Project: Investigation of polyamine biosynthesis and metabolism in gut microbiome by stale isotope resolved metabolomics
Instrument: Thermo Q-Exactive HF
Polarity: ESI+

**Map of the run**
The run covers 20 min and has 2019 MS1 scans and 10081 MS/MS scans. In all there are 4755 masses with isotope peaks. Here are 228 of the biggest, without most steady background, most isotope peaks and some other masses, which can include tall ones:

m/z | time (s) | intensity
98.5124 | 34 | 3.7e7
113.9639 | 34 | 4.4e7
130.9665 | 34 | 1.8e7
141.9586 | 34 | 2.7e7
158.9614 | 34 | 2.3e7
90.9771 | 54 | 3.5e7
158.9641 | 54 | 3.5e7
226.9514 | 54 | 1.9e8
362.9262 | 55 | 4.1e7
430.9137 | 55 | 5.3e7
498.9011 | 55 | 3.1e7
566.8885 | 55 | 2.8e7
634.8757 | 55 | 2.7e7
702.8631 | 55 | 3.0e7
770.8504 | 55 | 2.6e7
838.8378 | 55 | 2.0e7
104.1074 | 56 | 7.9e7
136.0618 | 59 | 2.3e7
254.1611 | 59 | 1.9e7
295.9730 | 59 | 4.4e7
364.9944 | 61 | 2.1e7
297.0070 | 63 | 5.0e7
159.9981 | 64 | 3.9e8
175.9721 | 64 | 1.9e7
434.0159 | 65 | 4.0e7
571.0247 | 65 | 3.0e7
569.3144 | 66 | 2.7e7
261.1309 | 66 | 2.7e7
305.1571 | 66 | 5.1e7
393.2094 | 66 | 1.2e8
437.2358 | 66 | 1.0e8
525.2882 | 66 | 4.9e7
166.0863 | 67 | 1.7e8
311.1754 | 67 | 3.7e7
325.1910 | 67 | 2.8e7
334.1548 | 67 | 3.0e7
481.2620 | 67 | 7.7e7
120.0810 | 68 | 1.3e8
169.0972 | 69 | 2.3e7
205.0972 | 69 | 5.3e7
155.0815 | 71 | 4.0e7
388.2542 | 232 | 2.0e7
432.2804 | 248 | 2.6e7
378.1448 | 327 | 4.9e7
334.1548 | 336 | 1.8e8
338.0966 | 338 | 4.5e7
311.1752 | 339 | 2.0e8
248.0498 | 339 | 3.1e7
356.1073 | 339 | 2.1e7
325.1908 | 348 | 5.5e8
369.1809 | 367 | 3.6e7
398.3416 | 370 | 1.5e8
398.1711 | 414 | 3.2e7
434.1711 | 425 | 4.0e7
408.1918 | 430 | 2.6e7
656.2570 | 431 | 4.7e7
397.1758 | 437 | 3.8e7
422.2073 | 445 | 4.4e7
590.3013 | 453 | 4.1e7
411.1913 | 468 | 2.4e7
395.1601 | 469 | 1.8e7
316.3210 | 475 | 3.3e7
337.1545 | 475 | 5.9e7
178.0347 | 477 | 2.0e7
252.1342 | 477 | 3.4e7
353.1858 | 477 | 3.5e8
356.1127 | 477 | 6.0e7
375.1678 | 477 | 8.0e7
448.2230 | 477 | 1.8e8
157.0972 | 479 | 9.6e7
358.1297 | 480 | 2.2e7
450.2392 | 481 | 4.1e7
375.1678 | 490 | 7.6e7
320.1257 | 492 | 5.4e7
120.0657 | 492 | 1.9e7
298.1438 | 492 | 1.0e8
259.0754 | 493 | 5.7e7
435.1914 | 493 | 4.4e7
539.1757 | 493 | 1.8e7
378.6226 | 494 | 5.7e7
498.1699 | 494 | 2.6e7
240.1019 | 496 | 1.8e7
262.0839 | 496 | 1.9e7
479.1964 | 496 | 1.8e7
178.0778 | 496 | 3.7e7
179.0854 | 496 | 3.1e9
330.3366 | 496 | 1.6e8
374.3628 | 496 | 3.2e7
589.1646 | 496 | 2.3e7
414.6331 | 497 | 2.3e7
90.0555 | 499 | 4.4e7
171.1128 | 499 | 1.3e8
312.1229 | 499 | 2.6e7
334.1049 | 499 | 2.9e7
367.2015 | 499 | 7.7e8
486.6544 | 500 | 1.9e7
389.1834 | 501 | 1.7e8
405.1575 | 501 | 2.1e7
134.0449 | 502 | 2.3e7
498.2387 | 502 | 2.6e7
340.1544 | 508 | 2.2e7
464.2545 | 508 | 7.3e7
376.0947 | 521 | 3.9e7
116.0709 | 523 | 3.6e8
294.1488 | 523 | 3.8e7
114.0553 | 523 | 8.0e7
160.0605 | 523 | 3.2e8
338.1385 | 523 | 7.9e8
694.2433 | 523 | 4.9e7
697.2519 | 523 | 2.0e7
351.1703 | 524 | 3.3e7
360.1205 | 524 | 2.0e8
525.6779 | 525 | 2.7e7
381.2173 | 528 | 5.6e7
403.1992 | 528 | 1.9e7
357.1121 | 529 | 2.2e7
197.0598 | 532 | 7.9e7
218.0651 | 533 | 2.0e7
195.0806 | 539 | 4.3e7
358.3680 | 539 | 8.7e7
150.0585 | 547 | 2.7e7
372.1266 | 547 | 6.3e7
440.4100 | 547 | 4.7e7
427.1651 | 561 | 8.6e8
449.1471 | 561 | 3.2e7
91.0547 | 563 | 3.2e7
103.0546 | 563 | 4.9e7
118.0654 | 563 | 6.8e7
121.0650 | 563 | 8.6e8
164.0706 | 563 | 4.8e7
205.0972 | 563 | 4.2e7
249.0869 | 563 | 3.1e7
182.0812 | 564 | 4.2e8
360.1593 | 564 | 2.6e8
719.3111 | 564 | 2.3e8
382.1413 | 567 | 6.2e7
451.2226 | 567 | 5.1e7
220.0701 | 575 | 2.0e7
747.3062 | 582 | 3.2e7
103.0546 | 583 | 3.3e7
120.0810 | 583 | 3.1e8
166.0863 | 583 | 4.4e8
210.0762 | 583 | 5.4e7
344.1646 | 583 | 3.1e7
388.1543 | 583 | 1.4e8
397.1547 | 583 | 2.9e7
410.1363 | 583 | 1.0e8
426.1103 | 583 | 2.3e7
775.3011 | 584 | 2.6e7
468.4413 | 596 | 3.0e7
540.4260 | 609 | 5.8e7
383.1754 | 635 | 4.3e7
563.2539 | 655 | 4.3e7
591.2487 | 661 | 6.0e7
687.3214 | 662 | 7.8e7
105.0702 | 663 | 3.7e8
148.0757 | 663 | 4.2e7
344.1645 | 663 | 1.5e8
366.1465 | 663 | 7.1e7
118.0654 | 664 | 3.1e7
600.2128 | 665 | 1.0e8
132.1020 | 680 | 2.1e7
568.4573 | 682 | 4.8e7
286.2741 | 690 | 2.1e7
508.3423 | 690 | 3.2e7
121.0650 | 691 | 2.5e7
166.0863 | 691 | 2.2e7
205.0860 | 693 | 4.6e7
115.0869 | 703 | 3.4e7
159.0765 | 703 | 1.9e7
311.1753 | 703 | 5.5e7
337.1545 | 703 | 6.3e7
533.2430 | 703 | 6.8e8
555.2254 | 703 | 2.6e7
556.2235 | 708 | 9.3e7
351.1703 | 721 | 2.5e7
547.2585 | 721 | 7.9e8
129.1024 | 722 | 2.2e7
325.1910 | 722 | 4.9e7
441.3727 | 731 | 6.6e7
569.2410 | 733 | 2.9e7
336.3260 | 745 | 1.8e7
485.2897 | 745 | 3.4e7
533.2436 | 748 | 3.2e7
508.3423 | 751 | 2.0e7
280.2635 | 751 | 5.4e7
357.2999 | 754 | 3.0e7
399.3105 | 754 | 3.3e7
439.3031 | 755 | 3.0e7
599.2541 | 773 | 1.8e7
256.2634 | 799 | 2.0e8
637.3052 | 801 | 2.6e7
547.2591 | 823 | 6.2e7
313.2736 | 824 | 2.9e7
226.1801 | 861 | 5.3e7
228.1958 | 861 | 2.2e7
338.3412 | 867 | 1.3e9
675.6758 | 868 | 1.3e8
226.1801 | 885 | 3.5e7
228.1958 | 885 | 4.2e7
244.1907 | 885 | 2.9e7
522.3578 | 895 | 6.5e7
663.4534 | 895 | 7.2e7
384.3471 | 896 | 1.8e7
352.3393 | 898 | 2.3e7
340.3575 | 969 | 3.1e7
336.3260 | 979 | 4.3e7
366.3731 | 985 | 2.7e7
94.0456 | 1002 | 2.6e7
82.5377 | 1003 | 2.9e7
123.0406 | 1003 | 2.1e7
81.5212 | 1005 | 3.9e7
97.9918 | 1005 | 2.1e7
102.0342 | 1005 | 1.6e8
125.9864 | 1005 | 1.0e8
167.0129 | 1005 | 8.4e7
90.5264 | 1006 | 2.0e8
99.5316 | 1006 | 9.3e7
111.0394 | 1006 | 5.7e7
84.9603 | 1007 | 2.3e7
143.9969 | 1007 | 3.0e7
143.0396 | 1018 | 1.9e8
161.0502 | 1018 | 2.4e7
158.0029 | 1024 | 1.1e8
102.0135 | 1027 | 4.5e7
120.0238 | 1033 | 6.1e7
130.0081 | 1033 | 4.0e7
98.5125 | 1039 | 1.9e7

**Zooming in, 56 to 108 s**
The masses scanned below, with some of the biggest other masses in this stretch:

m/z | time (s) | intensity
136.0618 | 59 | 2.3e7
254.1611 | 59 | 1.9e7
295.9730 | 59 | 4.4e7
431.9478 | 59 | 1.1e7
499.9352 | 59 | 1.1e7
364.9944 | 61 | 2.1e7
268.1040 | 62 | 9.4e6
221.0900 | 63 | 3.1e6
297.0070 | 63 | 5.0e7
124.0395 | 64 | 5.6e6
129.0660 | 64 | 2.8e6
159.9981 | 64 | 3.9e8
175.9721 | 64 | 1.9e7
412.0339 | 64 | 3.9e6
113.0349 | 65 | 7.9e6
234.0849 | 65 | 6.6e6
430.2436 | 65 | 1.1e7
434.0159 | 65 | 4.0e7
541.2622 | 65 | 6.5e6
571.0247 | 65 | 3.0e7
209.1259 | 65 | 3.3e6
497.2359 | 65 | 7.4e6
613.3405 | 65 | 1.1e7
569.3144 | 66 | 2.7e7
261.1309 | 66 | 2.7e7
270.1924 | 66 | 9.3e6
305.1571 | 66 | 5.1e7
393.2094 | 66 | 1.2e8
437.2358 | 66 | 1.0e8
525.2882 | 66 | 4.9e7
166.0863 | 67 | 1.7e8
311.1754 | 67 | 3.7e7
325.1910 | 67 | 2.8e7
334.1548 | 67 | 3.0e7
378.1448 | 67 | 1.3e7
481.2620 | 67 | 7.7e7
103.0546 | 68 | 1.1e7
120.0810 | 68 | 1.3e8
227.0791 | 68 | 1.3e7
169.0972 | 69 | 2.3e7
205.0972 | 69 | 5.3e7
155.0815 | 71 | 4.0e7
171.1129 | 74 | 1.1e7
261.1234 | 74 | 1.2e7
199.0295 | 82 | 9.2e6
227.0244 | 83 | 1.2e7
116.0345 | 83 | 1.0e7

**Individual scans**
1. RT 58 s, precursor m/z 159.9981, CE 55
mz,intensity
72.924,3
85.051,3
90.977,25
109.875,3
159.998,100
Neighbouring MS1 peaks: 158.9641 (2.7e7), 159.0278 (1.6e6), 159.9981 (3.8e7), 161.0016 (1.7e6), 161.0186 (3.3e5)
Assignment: Reads as inorganic or metal-containing ion.

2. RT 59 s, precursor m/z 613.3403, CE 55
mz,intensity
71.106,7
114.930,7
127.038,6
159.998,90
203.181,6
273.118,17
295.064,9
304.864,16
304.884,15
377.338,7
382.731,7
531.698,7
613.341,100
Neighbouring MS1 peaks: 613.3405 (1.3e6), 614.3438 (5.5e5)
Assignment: Tentative formulas, best first: C32H53O9S+, score 0.10.

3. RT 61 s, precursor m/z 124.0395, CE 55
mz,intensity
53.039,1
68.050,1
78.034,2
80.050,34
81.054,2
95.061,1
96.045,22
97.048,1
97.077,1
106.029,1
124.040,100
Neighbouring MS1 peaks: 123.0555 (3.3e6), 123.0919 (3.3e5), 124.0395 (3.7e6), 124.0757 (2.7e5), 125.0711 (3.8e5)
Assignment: Neutral formula C6H5NO2 ([M+H]+); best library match nicotinic acid, SMILES O=C(O)c1cccnc1. The isomer Isonicotinic acid (O=C(O)c1ccncc1) fits about as well. (Organoheterocyclic compounds / Pyridines and derivatives).
Fragment ions:
  53.039 = C4H5+ (C2HNO2 lost)
  68.050 = C4H6N+ (C2O2 lost)
  78.034 = C5H4N+ (CH2O2 lost)
  80.050 = C5H6N+ (CO2 lost)
  96.045 = C5H6NO+ (CO lost)
  124.040 = C6H6NO2+ (precursor)

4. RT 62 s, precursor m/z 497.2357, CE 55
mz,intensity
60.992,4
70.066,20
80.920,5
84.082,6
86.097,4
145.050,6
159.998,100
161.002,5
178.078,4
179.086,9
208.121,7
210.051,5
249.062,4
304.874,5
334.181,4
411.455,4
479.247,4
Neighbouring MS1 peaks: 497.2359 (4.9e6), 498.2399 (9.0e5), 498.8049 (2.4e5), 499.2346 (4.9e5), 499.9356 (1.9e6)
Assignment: Tentative formulas, best first: C23H38N4O4PS+, score 0.21. Low-mass fragments fit 145.050 C6H9O4+, 70.066 C4H8N+.

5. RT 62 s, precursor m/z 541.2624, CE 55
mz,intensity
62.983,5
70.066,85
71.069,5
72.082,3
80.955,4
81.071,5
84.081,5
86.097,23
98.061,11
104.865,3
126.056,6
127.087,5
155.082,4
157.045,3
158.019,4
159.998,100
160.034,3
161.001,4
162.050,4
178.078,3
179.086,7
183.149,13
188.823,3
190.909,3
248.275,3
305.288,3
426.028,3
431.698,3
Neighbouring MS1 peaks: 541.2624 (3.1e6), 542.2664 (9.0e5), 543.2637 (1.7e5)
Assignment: Low-mass fragments fit 126.056 C6H8NO2+, 98.061 C5H8NO+, 86.097 C5H12N+, 84.081 C5H10N+, 81.071 C6H9+, 70.066 C4H8N+.

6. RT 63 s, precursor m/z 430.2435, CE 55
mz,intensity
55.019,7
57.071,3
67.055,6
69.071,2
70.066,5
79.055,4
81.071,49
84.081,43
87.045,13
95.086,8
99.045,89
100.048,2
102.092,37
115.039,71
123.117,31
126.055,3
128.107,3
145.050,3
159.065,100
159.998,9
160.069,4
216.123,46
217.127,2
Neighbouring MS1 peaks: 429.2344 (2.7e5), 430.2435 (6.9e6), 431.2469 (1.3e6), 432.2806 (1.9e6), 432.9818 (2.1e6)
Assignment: Tentatively COC(=O)CCC(=O)OCCN1C(C)(C)CC(OC(=O)CCC(=O)OC)CC1(C)C or a related isomer (C21H35NO8, [M+H]+).
Candidates for C21H35NO8 [M+H]+, with the chance of each:
  COC(=O)CCC(=O)OCCN1C(C)(C)CC(OC(=O)CCC(=O)OC)CC1(C)C 0.44
  other 0.56
Fragment ions:
  55.019 = C3H3O+
  67.055 = C5H7+
  70.066 = C4H8N+
  81.071 = C6H9+
  84.081 = C5H10N+
  87.045 = C4H7O2+
  95.086 = C7H11+
  99.045 = C5H7O2+
  102.092 = C5H12NO+
  115.039 = C5H7O3+
  123.117 = C9H15+
  159.065 = C7H11O4+
  216.123 = C10H18NO4+

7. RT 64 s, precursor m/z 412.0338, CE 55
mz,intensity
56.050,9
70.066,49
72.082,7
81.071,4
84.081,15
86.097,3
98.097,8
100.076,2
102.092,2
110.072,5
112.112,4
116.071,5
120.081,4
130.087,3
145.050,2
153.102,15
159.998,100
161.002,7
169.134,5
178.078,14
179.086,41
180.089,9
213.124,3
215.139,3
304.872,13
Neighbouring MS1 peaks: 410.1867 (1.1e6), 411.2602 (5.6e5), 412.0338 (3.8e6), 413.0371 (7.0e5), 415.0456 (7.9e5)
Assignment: Low-mass fragments fit 153.102 C8H13N2O+, 116.071 C5H10NO2+, 98.097 C6H12N+, 84.081 C5H10N+, 72.082 C4H10N+, 70.066 C4H8N+.

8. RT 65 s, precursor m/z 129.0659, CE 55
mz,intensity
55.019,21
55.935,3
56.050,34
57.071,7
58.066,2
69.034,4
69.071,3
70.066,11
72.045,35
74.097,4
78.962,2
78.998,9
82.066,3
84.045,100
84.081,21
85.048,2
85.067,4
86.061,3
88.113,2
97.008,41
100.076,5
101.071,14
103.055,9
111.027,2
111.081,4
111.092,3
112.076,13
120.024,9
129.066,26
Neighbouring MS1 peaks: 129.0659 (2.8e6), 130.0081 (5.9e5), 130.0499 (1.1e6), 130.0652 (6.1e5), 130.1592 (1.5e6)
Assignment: The ion is C5H9N2O2+.
Fragment ions:
  55.019 = C3H3O+ (C2H6N2O lost)
  56.050 = C3H6N+ (C2H3NO2 lost)
  57.071 = C4H9+ (CN2O2 lost)
  70.066 = C4H8N+ (CHNO2 lost)
  72.045 = C3H6NO+ (C2H3NO lost)
  84.045 = C4H6NO+ (CH3NO lost)
  101.071 = C4H9N2O+ (CO lost)
  129.066 = C5H9N2O2+ (precursor)

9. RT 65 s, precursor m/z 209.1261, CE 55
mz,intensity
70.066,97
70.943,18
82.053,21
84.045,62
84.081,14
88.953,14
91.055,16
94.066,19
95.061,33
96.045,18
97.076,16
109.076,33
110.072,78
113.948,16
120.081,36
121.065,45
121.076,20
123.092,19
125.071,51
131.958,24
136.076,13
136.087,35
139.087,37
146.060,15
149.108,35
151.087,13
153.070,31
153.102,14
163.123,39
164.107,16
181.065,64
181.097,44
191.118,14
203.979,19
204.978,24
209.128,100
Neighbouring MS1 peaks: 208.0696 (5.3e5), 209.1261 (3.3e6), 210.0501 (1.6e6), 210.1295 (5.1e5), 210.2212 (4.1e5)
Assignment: Low-mass fragments fit 151.087 C8H11N2O+, 139.087 C7H11N2O+, 136.087 C7H10N3+, 97.076 C5H9N2+, 84.081 C5H10N+, 84.045 C4H6NO+, 70.066 C4H8N+.

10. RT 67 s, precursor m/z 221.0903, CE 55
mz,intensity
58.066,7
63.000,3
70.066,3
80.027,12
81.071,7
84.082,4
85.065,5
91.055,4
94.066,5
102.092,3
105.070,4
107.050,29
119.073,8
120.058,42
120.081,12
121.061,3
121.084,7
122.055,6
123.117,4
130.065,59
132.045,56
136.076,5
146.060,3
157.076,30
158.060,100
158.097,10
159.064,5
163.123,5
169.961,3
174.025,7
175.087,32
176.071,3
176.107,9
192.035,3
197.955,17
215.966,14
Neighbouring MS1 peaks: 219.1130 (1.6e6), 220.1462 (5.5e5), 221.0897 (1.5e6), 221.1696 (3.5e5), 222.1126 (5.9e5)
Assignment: Low-mass fragments fit 158.060 C10H8NO+, 157.076 C10H9N2+, 132.045 C8H6NO+, 120.081 C8H10N+, 107.050 C7H7O+, 85.065 C5H9O+, 81.071 C6H9+.

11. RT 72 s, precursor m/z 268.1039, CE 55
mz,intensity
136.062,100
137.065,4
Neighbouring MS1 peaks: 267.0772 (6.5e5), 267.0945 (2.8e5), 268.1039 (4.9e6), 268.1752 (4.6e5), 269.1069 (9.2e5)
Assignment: Adenosine, Nc1ncnc2c1ncn2C1OC(CO)C(O)C1O; C10H13N5O4, [M+H]+. No standard was run. Class: Purine nucleosides.
Candidates for C10H13N5O4 [M+H]+, with the chance of each:
  Adenosine, Nc1ncnc2c1ncn2C1OC(CO)C(O)C1O 0.92
  other 0.08
Fragment ions:
  136.062 = C5H6N5+ protonated adenine

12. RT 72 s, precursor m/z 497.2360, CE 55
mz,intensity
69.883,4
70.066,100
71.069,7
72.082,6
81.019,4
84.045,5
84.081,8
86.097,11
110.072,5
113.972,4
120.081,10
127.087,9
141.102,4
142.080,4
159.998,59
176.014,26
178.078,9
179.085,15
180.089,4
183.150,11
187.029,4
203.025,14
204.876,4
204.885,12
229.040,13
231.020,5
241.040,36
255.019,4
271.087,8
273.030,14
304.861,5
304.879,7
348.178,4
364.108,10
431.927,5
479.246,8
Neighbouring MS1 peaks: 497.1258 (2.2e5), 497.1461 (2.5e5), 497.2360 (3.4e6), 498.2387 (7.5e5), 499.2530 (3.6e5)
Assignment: Tentative formulas, best first: C21H33N6O8+, score 0.13. Low-mass fragments fit 127.087 C6H11N2O+, 120.081 C8H10N+, 86.097 C5H12N+, 84.081 C5H10N+, 72.082 C4H10N+, 70.066 C4H8N+.

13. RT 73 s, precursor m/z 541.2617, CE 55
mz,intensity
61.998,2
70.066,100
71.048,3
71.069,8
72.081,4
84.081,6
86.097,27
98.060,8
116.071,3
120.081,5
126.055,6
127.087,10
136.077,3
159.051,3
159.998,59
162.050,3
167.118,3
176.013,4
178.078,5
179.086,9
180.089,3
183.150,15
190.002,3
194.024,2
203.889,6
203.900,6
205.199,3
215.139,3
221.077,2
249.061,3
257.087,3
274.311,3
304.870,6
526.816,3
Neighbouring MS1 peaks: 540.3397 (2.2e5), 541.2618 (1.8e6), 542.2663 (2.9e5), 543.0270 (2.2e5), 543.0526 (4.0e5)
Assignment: Tentative formulas, best first: C23H37N6O9+, score 0.14. Low-mass fragments fit 127.087 C6H11N2O+, 126.055 C6H8NO2+, 120.081 C8H10N+, 98.060 C5H8NO+, 86.097 C5H12N+, 84.081 C5H10N+, 70.066 C4H8N+.

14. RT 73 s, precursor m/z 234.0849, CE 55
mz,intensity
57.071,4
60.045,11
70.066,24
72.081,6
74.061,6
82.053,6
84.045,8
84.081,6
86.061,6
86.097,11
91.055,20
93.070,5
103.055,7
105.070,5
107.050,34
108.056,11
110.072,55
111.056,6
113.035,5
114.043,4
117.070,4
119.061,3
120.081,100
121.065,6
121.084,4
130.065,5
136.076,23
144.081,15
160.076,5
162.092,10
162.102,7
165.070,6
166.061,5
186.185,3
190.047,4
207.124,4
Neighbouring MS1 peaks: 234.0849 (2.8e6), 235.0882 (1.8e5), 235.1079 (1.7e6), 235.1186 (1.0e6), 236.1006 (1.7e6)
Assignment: Likely formula C9H13N3O3 ([M+Na]+, ion C9H13N3NaO3+). This ion alone may not settle the call.
Fragment ions:
  60.045 = C2H6NO+
  70.066 = C4H8N+
  72.081 = C4H10N+
  74.061 = C3H8NO+
  84.045 = C4H6NO+
  84.081 = C5H10N+
  86.061 = C4H8NO+
  86.097 = C5H12N+
  91.055 = C7H7+
  93.070 = C7H9+
  103.055 = C8H7+
  105.070 = C8H9+
  107.050 = C7H7O+
  108.056 = C5H6N3+
  110.072 = C5H8N3+
  111.056 = C5H7N2O+
  113.035 = C4H5N2O2+
  120.081 = C8H10N+
  121.065 = C8H9O+
  136.076 = C8H10NO+ (CH3N2NaO2 lost)
  166.061 = C7H8N3O2+ (C2H5NaO lost)

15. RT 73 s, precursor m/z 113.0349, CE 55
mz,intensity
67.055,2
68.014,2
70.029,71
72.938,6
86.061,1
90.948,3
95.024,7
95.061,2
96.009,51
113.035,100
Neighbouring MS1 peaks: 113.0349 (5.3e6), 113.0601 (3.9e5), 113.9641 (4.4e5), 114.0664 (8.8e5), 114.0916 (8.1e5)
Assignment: Neutral formula C4H4N2O2 ([M+H]+); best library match Uracil, SMILES O=c1cc[nH]c(=O)[nH]1. Stereochemistry is not determined.
Fragment ions:
  68.014 = C3H2NO+ (CH3NO lost)
  70.029 = C3H4NO+ (HNCO lost)
  95.024 = C4H3N2O+ (H2O lost)
  96.009 = C4H2NO2+ (NH3 lost)
  113.035 = C4H5N2O2+ (precursor)

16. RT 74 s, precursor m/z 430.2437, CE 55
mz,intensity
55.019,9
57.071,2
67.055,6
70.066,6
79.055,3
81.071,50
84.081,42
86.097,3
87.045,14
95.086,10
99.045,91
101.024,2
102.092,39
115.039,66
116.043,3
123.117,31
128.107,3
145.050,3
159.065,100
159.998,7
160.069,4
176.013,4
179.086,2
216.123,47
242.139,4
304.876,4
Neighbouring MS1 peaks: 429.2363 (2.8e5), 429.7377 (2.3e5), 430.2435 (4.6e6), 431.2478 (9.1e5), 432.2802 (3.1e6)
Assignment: Tentatively COC(=O)CCC(=O)OCCN1C(C)(C)CC(OC(=O)CCC(=O)OC)CC1(C)C or a related isomer (C21H35NO8, [M+H]+).
Candidates for C21H35NO8 [M+H]+, with the chance of each:
  COC(=O)CCC(=O)OCCN1C(C)(C)CC(OC(=O)CCC(=O)OC)CC1(C)C 0.44
  other 0.56
Fragment ions:
  55.019 = C3H3O+
  67.055 = C5H7+
  70.066 = C4H8N+
  81.071 = C6H9+
  84.081 = C5H10N+
  87.045 = C4H7O2+
  95.086 = C7H11+
  99.045 = C5H7O2+
  102.092 = C5H12NO+
  115.039 = C5H7O3+
  123.117 = C9H15+
  159.065 = C7H11O4+
  216.123 = C10H18NO4+

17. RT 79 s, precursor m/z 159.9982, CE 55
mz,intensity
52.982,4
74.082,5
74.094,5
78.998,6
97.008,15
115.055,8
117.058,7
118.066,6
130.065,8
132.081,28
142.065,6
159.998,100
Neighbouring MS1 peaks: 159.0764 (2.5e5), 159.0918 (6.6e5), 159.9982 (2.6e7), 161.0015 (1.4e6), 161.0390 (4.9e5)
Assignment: Unassigned.

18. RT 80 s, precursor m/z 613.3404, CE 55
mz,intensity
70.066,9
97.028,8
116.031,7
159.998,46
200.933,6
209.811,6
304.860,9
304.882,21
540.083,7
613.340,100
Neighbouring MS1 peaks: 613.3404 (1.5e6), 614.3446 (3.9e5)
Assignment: Low-mass fragments fit 97.028 C5H5O2+, 70.066 C4H8N+.

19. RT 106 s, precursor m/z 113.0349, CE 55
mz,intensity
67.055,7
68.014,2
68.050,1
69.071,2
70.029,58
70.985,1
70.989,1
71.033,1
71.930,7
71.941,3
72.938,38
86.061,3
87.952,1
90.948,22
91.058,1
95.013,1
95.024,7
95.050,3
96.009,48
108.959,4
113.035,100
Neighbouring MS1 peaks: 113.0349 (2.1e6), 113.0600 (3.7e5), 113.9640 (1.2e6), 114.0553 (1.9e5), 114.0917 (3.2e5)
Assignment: Likely Uracil, O=c1cc[nH]c(=O)[nH]1 (C4H4N2O2, [M+H]+).
Candidates for C4H4N2O2 [M+H]+, with the chance of each:
  Uracil, O=c1cc[nH]c(=O)[nH]1 0.76
  other 0.24
Fragment ions:
  70.029 = C3H4NO+ (HNCO lost)
  95.024 = C4H3N2O+ (H2O lost)
  96.009 = C4H2NO2+ (NH3 lost)
  113.035 = C4H5N2O2+ (precursor)

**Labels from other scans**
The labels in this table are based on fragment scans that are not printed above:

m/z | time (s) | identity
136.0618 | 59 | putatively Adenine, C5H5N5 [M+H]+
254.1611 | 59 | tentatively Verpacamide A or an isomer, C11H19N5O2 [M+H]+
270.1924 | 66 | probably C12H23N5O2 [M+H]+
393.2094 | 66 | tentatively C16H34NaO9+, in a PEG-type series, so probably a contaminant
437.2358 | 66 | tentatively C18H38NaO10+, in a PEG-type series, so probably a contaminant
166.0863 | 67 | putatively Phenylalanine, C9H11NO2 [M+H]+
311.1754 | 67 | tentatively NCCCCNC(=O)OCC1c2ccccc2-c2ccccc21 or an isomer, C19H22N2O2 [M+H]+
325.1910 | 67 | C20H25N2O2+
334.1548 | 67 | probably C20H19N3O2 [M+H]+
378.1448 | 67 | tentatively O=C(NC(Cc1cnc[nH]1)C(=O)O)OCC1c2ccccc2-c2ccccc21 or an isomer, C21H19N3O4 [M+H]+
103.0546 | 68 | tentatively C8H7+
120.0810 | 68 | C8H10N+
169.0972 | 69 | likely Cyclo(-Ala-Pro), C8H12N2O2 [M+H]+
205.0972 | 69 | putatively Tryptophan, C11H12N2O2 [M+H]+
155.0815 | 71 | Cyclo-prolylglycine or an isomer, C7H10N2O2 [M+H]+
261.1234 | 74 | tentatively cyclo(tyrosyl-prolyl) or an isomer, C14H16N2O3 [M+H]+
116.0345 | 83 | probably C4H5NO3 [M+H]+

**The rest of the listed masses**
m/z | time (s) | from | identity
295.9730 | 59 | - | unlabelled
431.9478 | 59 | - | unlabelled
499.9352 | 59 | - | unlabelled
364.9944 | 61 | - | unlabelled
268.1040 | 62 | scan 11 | Adenosine, C10H13N5O4 [M+H]+
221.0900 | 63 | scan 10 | unlabelled
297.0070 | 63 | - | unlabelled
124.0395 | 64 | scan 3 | putatively nicotinic acid or an isomer, C6H5NO2 [M+H]+
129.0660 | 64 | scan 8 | C5H9N2O2+
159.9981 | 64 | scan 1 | probably an inorganic or metal-containing ion
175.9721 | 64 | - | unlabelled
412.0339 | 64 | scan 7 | unlabelled
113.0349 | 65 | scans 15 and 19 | putatively Uracil, C4H4N2O2 [M+H]+
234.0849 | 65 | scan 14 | probably C9H13N3O3 [M+Na]+
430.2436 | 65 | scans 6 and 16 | tentatively COC(=O)CCC(=O)OCCN1C(C)(C)CC(OC(=O)CCC(=O)OC)CC1(C)C or an isomer, C21H35NO8 [M+H]+, usually a lab contaminant
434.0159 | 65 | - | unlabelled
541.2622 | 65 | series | likely a PEG-type polymer or detergent, one of a series with steps of C2H4O
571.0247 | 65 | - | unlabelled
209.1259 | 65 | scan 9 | unlabelled
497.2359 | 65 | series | likely a PEG-type polymer or detergent, one of a series with steps of C2H4O
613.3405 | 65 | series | likely a PEG-type polymer or detergent, one of a series with steps of C2H4O
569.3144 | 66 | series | likely a PEG-type polymer or detergent, one of a series with steps of C2H4O
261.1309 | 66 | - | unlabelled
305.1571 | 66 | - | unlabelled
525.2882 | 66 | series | likely a PEG-type polymer or detergent, one of a series with steps of C2H4O
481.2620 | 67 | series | likely a PEG-type polymer or detergent, one of a series with steps of C2H4O
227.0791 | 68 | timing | probably [M+Na]+ of the molecule that gives 205.0972 (putatively Tryptophan)
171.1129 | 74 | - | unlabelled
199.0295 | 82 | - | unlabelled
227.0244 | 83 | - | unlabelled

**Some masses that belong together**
- At 69 s, 2 masses probably come from one molecule, putatively Tryptophan (C11H12N2O2): 205.0972 [M+H]+ and 227.0791 [M+Na]+.